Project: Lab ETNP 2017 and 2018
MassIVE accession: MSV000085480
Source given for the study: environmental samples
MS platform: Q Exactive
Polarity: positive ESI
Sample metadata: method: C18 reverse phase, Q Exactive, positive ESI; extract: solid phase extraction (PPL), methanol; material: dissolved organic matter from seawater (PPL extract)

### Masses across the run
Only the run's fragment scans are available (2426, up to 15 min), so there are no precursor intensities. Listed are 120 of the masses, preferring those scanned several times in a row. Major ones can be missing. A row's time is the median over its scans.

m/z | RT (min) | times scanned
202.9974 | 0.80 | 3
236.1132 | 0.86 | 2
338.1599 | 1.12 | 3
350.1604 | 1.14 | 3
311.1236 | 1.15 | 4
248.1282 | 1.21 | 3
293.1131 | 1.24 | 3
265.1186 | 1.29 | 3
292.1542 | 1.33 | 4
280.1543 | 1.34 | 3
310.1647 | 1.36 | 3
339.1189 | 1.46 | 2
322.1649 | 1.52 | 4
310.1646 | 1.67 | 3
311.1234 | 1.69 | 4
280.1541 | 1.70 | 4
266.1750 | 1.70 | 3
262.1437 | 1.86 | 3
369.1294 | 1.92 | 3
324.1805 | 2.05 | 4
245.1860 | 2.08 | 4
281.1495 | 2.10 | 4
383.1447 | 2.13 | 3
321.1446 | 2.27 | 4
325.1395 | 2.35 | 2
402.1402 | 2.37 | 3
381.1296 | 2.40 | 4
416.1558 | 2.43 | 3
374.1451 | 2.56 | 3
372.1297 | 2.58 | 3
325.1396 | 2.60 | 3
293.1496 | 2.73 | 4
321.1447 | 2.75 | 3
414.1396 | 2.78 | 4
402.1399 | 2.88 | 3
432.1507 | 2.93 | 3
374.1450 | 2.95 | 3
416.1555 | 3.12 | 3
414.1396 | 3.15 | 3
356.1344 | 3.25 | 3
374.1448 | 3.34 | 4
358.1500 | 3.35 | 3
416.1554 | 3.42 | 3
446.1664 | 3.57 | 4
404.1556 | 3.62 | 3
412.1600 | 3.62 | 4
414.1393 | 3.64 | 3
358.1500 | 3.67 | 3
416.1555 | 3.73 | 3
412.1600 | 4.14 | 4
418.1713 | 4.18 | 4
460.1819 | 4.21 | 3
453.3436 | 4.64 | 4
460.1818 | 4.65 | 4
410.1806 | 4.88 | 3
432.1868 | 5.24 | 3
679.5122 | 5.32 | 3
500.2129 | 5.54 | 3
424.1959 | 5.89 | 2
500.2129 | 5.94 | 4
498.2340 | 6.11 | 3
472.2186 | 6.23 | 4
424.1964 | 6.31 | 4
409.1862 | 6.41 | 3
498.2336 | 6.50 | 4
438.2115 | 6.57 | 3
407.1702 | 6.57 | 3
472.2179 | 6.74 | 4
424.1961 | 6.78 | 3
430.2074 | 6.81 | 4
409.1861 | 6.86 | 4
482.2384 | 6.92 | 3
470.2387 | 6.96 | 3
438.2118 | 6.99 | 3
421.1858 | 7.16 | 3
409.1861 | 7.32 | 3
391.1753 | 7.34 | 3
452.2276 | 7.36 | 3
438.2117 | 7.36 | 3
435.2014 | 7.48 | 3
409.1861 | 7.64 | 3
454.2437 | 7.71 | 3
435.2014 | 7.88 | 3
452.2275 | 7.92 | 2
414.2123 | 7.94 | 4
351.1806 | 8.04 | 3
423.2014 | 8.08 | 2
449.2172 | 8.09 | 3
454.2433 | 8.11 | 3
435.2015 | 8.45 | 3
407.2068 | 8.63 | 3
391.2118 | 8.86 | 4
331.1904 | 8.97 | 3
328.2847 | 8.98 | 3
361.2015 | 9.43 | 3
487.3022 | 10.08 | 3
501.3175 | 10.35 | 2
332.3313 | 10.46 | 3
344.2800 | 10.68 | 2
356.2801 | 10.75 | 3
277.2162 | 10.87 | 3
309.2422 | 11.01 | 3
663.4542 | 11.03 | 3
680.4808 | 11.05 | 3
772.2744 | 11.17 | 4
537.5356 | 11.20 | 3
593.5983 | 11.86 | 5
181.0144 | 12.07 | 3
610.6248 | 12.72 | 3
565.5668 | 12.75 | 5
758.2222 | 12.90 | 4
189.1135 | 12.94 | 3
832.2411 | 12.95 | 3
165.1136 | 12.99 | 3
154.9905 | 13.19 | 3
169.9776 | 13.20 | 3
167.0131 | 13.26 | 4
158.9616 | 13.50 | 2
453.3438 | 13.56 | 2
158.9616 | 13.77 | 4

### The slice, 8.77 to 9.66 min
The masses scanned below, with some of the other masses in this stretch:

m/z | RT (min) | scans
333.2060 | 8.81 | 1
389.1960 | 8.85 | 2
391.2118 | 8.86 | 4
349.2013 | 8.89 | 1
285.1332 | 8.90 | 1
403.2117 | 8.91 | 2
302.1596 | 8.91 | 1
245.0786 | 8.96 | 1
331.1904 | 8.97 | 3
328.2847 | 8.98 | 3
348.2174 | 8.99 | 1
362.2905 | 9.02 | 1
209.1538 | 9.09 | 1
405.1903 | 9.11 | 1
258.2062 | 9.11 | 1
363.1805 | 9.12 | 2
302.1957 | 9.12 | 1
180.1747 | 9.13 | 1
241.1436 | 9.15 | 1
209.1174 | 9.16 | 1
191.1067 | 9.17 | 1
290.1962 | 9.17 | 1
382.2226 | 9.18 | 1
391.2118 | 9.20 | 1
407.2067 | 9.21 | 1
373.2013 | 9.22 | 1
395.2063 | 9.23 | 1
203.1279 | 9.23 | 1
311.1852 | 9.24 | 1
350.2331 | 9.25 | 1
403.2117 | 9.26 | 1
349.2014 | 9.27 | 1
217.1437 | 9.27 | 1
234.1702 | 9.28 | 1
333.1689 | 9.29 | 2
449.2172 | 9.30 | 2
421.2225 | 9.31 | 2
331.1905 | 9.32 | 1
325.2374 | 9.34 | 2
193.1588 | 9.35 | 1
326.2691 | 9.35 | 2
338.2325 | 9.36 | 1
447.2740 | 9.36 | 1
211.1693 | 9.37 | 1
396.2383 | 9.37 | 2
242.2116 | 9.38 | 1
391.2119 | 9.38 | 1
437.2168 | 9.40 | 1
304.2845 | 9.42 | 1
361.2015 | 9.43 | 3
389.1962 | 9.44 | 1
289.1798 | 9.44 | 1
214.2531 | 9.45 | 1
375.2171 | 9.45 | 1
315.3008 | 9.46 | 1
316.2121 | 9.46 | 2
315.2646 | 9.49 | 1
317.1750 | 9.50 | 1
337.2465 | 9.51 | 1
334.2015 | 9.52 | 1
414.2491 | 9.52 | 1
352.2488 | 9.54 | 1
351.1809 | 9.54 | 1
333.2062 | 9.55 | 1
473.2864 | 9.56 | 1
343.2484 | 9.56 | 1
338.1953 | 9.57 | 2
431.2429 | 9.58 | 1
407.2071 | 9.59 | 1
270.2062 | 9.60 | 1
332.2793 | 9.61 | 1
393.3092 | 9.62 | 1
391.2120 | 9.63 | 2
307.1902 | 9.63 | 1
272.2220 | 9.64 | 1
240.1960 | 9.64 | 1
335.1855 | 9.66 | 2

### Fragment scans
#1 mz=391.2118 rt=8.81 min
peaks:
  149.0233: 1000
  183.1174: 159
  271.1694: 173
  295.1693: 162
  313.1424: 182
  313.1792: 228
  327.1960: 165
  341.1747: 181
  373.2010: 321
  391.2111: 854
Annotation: Losses from the precursor: H2O to 373.2010, CH2O2 + H2O to 327.1960. Composition C22H31O6+; not identified further. This scan alone may not settle the call.

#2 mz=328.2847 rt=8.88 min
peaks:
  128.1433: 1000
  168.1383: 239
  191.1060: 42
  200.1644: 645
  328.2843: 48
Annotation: Ion C19H38NO3+, likely [M+H]+ of C19H37NO3; structure open.

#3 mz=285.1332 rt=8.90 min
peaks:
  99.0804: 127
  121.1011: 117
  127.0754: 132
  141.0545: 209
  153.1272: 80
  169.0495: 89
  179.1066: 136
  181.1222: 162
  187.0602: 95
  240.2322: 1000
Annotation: Ion C14H21O6+, likely [M+H]+ of C14H20O6; structure open.

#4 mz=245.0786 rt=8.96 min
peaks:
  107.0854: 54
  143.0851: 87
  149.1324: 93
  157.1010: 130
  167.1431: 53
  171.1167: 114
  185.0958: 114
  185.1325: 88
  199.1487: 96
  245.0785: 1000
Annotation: Best ion formula, uncertain: C12H14NaO4+.

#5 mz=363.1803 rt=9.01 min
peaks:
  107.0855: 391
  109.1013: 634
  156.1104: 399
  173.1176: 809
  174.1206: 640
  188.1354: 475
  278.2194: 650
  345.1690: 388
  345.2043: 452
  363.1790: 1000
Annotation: Losses from the precursor: H2O to 345.1690. Ion C20H27O6+, likely [M+H]+ of C20H26O6; structure open.

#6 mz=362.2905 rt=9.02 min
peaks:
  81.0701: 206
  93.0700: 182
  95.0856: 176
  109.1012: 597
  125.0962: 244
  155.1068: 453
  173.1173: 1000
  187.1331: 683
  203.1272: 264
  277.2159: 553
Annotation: Ion C19H40NO5+, likely [M+NH4]+ of C19H36O5; structure open. Likely class: Fatty Acyls.

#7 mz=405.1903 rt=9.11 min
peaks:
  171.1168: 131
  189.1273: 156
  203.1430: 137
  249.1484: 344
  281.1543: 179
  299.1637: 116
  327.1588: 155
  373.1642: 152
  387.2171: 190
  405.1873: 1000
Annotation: Losses from the precursor: CH4O to 373.1642. Low-mass fragments fit 171.1168 C13H15+. Formula: undetermined. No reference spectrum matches.

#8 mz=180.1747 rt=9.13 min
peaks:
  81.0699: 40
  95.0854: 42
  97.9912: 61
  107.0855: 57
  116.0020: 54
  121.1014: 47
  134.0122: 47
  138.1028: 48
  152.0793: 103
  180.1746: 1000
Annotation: Losses from the precursor: C3H9N to 121.1014. Composition C12H22N+; not identified further. This scan alone may not settle the call.

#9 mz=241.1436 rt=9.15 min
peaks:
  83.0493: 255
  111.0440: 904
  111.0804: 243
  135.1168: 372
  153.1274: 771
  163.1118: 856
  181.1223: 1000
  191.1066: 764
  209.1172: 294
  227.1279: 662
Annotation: Losses from the precursor: CH4O to 209.1172, C2H4O2 to 181.1223. Ion C13H21O4+, likely [M+H]+ of C13H20O4; structure open.
Candidates for C13H20O4 [M+H]+, with the chance of each:
methyl 7-(3-hydroxy-5-oxocyclopenten-1-yl)heptanoate, COC(=O)CCCCCCC1=CC(O)CC1=O (9%)
methyl 7-(2,5-dioxocyclopentyl)heptanoate, COC(=O)CCCCCCC1C(=O)CCC1=O (9%)
methyl 7-(2-methyl-5-oxo-2H-furan-4-yl)heptanoate, COC(=O)CCCCCCC1=CC(C)OC1=O (4%)
methyl 7-(4-hydroxy-5-oxocyclopenten-1-yl)heptanoate, COC(=O)CCCCCCC1=CCC(O)C1=O (4%)
other (74%)

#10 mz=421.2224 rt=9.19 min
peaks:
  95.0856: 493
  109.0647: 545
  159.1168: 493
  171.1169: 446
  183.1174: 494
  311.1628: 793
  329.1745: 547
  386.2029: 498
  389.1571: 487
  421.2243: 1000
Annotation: Ion C23H33O7+, likely [M+H]+ of C23H32O7; structure open.

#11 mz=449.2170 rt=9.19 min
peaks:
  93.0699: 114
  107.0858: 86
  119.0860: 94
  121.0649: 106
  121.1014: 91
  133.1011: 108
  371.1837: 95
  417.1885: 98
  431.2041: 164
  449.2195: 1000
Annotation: Best ion formula, uncertain: C24H33O8+.

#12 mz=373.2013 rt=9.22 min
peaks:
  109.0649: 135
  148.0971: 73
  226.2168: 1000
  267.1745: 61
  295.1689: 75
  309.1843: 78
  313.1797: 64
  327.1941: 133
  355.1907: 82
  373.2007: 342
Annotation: Composition C22H29O5+; not identified further. Some main peaks are unassigned, so the spectrum may be mixed.

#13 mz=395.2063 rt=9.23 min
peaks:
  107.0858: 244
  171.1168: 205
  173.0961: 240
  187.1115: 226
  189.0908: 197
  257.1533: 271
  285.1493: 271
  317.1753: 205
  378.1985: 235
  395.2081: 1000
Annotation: Best ion formula, uncertain: C21H31O7+.

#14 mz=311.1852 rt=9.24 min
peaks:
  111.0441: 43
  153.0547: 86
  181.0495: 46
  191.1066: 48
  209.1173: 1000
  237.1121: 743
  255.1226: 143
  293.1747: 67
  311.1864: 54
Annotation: Losses from the precursor: C4H8 to 255.1226. Ion C17H27O5+, likely [M+H]+ of C17H26O5; structure open.

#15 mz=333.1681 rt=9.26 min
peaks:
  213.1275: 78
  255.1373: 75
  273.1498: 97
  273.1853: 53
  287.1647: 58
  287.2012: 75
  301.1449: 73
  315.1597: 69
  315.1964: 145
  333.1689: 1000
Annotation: Composition C19H25O5+; not identified further.

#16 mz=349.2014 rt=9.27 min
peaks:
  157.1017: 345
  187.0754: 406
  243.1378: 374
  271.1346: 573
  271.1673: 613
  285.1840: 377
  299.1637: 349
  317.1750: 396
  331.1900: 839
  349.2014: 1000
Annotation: Losses from the precursor: H2O to 331.1900, CH4O to 317.1750. Ion C20H29O5+, likely [M+H]+ of C20H28O5; structure open.
Candidates for C20H28O5 [M+H]+, with the chance of each:
COC(=O)CC1CCC2C3CC(=O)CC3(C)CCC2C12COC(=O)C2 (8%)
Tricholomalide A, C=C1COC2C3C(=O)CC(C(C)C)C3(C)CC3OC(=O)CC3(C)C12O (8%)
COCC(C)C1OC(=O)C=C2C1CC1OC(=O)C3(C)CCCC2(C)C13 (4%)
other (80%)

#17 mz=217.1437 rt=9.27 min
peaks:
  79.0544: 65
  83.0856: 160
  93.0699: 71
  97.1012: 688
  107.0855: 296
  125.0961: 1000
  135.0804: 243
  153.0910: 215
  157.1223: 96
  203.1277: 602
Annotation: [M+H]+ of C11H20O4; a weak lead is Dimethyl azelate, COC(=O)CCCCCCCC(=O)OC or something close to it. Likely class: Fatty Acyls.
Candidates for C11H20O4 [M+H]+, with the chance of each:
Dimethyl azelate, COC(=O)CCCCCCCC(=O)OC (41%)
10-Methoxy-10-oxodecanoic acid, COC(=O)CCCCCCCCC(=O)O (4%)
other (55%)

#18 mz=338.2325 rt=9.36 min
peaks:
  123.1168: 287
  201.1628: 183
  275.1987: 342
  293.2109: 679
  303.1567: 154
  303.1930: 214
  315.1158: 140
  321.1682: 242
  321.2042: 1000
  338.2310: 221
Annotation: Losses from the precursor: CH3NO to 293.2109. Composition C19H32NO4+; not identified further. This scan alone may not settle the call.

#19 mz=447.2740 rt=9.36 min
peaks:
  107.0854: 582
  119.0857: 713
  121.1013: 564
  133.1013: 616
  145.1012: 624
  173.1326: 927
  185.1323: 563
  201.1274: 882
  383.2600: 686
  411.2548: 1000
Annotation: Composition C26H39O6+; not identified further.

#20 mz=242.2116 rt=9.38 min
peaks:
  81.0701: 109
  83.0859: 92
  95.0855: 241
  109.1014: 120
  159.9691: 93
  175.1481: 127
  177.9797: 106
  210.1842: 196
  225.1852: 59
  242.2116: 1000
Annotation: Losses from the precursor: NH3 to 225.1852. Ion C14H28NO2+, likely [M+H]+ of C14H27NO2; structure open.
Candidates for C14H27NO2 [M+H]+, with the chance of each:
methyl (Z)-13-aminotridec-8-enoate, COC(=O)CCCCCCC=CCCCCN (44%)
methyl 2-[1-(aminomethyl)-4-tert-butylcyclohexyl]acetate, COC(=O)CC1(CN)CCC(C(C)(C)C)CC1 (5%)
other (51%)

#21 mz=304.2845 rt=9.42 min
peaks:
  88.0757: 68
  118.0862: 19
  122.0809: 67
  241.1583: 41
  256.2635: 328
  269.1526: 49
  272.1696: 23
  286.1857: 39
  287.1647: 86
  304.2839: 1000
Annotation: Ion C17H38NO3+, likely [M+H]+ of C17H37NO3; structure open. This scan alone may not settle the call.
Candidates for C17H37NO3 [M+H]+, with the chance of each:
N,N-bis(2-hydroxyethyl)tridecan-1-amine oxide, CCCCCCCCCCCCC[N+]([O-])(CCO)CCO (37%)
other (63%)

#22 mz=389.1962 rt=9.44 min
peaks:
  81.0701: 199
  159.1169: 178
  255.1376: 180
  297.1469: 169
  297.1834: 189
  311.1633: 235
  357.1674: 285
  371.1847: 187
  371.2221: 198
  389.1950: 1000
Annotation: Losses from the precursor: H2O to 371.1847. Composition C22H29O6+; not identified further.

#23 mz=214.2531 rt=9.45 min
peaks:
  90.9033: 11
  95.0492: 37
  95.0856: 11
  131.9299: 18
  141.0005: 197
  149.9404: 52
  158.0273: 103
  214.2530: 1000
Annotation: Best ion formula, uncertain: C14H32N+.

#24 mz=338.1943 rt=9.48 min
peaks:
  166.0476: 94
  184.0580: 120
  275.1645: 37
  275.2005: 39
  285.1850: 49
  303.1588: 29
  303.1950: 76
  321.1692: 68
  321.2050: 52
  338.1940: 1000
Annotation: Composition C16H29NNaO5+; not identified further. Another ion of the same compound would help confirm this.

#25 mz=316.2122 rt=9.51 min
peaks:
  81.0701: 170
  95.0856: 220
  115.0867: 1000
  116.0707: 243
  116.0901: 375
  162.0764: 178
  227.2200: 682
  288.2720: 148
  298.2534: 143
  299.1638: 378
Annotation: Composition C16H30NO5+; not identified further. Some main peaks are unassigned, so the spectrum may be mixed.

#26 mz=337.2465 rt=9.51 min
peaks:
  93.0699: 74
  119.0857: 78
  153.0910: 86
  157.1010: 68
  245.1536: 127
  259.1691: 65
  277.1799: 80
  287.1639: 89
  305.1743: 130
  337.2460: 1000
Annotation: Ion C17H34N2NaO3+, likely [M+Na]+ of C17H34N2O3; structure open. Another ion of the same compound would help confirm this.

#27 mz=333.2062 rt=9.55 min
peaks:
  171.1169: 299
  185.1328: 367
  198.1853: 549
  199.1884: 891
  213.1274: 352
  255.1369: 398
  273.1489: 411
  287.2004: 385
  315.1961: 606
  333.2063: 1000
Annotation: Losses from the precursor: H2O to 315.1961, CH2O2 to 287.2004. Composition C20H29O4+; not identified further.

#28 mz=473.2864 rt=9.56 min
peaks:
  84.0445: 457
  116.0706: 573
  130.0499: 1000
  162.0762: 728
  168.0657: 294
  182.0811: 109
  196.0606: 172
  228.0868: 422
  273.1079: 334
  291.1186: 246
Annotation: Best ion formula, uncertain: C23H41N2O8+.

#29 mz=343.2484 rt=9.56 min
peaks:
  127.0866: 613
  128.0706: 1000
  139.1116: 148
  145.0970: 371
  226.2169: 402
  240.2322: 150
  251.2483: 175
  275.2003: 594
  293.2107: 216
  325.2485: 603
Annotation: Composition C19H35O5+; not identified further. This scan alone may not settle the call. Some main peaks are unassigned, so the spectrum may be mixed.

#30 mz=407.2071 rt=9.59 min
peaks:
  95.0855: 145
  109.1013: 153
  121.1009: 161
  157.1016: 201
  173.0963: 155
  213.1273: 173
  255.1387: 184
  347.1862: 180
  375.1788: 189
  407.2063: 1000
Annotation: Losses from the precursor: C2H4O2 to 347.1862. Best ion formula, uncertain: C22H31O7+.

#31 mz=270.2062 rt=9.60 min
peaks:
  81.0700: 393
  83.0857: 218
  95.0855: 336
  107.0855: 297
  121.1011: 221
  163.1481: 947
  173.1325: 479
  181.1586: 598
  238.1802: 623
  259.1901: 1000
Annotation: Losses from the precursor: CH4O to 238.1802. Composition C15H28NO3+; not identified further.

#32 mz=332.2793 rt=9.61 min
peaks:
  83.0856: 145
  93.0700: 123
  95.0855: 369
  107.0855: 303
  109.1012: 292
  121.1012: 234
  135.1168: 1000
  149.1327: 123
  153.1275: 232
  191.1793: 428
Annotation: Ion C18H38NO4+, likely [M+NH4]+ of C18H34O4; structure open.
Candidates for C18H34O4 [M+NH4]+, with the chance of each:
CC(C)CC(C)(C#CC(C)(CC(C)C)OCCO)OCCO (29%)
other (71%)

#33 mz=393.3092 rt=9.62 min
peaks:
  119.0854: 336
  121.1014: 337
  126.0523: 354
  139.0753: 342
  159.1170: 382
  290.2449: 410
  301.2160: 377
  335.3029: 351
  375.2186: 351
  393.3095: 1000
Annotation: [M+Na]+ of C21H42N2O3; a weak lead is Myristamidopropyl betaine, CCCCCCCCCCCCCC(=O)NCCC[N+](C)(C)CC(=O)[O-] or something close to it. This scan alone may not settle the call.

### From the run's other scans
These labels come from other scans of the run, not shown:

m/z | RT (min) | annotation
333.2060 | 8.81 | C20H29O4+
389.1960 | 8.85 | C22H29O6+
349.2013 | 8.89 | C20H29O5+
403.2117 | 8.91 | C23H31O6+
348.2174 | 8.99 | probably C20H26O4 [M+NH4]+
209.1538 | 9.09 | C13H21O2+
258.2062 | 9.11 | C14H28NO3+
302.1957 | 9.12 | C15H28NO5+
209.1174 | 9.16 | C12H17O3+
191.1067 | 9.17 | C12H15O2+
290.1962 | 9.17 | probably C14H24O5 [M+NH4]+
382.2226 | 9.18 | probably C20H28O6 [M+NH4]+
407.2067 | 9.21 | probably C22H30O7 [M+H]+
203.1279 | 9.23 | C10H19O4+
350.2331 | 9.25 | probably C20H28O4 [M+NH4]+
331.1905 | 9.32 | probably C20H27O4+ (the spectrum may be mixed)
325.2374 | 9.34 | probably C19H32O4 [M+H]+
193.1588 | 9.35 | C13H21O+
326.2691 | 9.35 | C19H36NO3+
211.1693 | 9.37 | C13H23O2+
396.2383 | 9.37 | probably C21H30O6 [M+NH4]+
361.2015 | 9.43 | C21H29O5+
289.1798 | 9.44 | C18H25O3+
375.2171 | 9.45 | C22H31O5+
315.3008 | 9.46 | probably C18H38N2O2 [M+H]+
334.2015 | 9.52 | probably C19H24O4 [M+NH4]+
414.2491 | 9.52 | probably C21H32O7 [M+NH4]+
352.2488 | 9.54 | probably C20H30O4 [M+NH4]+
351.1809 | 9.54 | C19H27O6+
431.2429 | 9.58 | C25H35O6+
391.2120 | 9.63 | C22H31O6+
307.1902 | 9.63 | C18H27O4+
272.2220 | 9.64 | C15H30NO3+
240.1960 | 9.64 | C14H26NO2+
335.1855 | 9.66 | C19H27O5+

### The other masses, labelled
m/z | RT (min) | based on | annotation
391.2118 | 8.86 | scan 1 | probably C22H31O6+
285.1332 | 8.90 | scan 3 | probably C14H20O6 [M+H]+
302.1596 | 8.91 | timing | probably [M+NH4]+ of the molecule that gives 285.1332 (C14H20O6)
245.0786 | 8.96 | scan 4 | tentatively C12H14NaO4+
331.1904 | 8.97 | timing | probably [M+H]+ of the molecule that gives 348.2174 (C20H26O4)
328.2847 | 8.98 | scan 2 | probably C19H37NO3 [M+H]+
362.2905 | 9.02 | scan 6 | probably C19H36O5 [M+NH4]+
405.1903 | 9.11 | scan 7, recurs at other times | unassigned (perhaps background, or a peak's tail)
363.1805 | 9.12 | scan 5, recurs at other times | probably C20H26O6 [M+H]+ (perhaps background, or a peak's tail)
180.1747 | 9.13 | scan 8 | probably C12H22N+
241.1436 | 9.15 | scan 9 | probably C13H20O4 [M+H]+
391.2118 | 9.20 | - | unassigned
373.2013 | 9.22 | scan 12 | probably C22H29O5+ (the spectrum may be mixed)
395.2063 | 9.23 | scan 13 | tentatively C21H31O7+
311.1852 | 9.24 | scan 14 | probably C17H26O5 [M+H]+
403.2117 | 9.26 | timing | probably [M+H-H2O]+ of the molecule that gives 421.2225 (C23H32O7)
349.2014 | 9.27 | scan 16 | probably C20H28O5 [M+H]+
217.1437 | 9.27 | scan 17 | tentatively Dimethyl azelate or an isomer, C11H20O4 [M+H]+
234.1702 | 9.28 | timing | probably [M+NH4]+ of the molecule that gives 217.1437 (tentatively Dimethyl azelate or an isomer)
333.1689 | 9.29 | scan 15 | C19H25O5+
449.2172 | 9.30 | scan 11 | tentatively C24H33O8+
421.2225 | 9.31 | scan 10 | probably C23H32O7 [M+H]+
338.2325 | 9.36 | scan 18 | probably C19H32NO4+
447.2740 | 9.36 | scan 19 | C26H39O6+
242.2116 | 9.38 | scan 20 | probably C14H27NO2 [M+H]+
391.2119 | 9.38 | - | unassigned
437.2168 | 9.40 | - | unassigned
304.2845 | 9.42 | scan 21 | probably C17H37NO3 [M+H]+
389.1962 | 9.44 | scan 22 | C22H29O6+
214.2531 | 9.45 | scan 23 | tentatively C14H32N+
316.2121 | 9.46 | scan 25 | probably C16H30NO5+ (the spectrum may be mixed)
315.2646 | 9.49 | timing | probably [M+H]+ of the molecule that gives 337.2465 (C17H34N2O3)
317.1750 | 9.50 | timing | probably [M+H]+ of the molecule that gives 334.2015 (C19H24O4)
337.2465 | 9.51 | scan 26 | probably C17H34N2O3 [M+Na]+
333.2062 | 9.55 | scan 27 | C20H29O4+
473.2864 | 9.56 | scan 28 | tentatively C23H41N2O8+
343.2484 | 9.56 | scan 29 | probably C19H35O5+ (the spectrum may be mixed)
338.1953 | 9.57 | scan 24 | probably C16H29NNaO5+
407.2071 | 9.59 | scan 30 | tentatively C22H31O7+
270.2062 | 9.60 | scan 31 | C15H28NO3+
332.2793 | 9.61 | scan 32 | probably C18H34O4 [M+NH4]+
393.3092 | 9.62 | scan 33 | tentatively Myristamidopropyl betaine or an isomer, C21H42N2O3 [M+Na]+, usually a lab contaminant

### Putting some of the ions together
- At 8.90 min, 2 masses probably come from one molecule, C14H20O6: 285.1332 [M+H]+ and 302.1596 [M+NH4]+.
- At 8.99 min, 2 masses probably come from one molecule, C20H26O4: 348.2174 [M+NH4]+ and 331.1904 [M+H]+.
- At 9.27 min, 2 masses probably come from one molecule, tentatively Dimethyl azelate or an isomer (C11H20O4): 217.1437 [M+H]+ and 234.1702 [M+NH4]+.
- At 9.31 min, 2 masses probably come from one molecule, C23H32O7: 421.2225 [M+H]+ and 403.2117 [M+H-H2O]+.
- At 9.51 min, 2 masses probably come from one molecule, C17H34N2O3: 337.2465 [M+Na]+ and 315.2646 [M+H]+.
- At 9.52 min, 2 masses probably come from one molecule, C19H24O4: 334.2015 [M+NH4]+ and 317.1750 [M+H]+.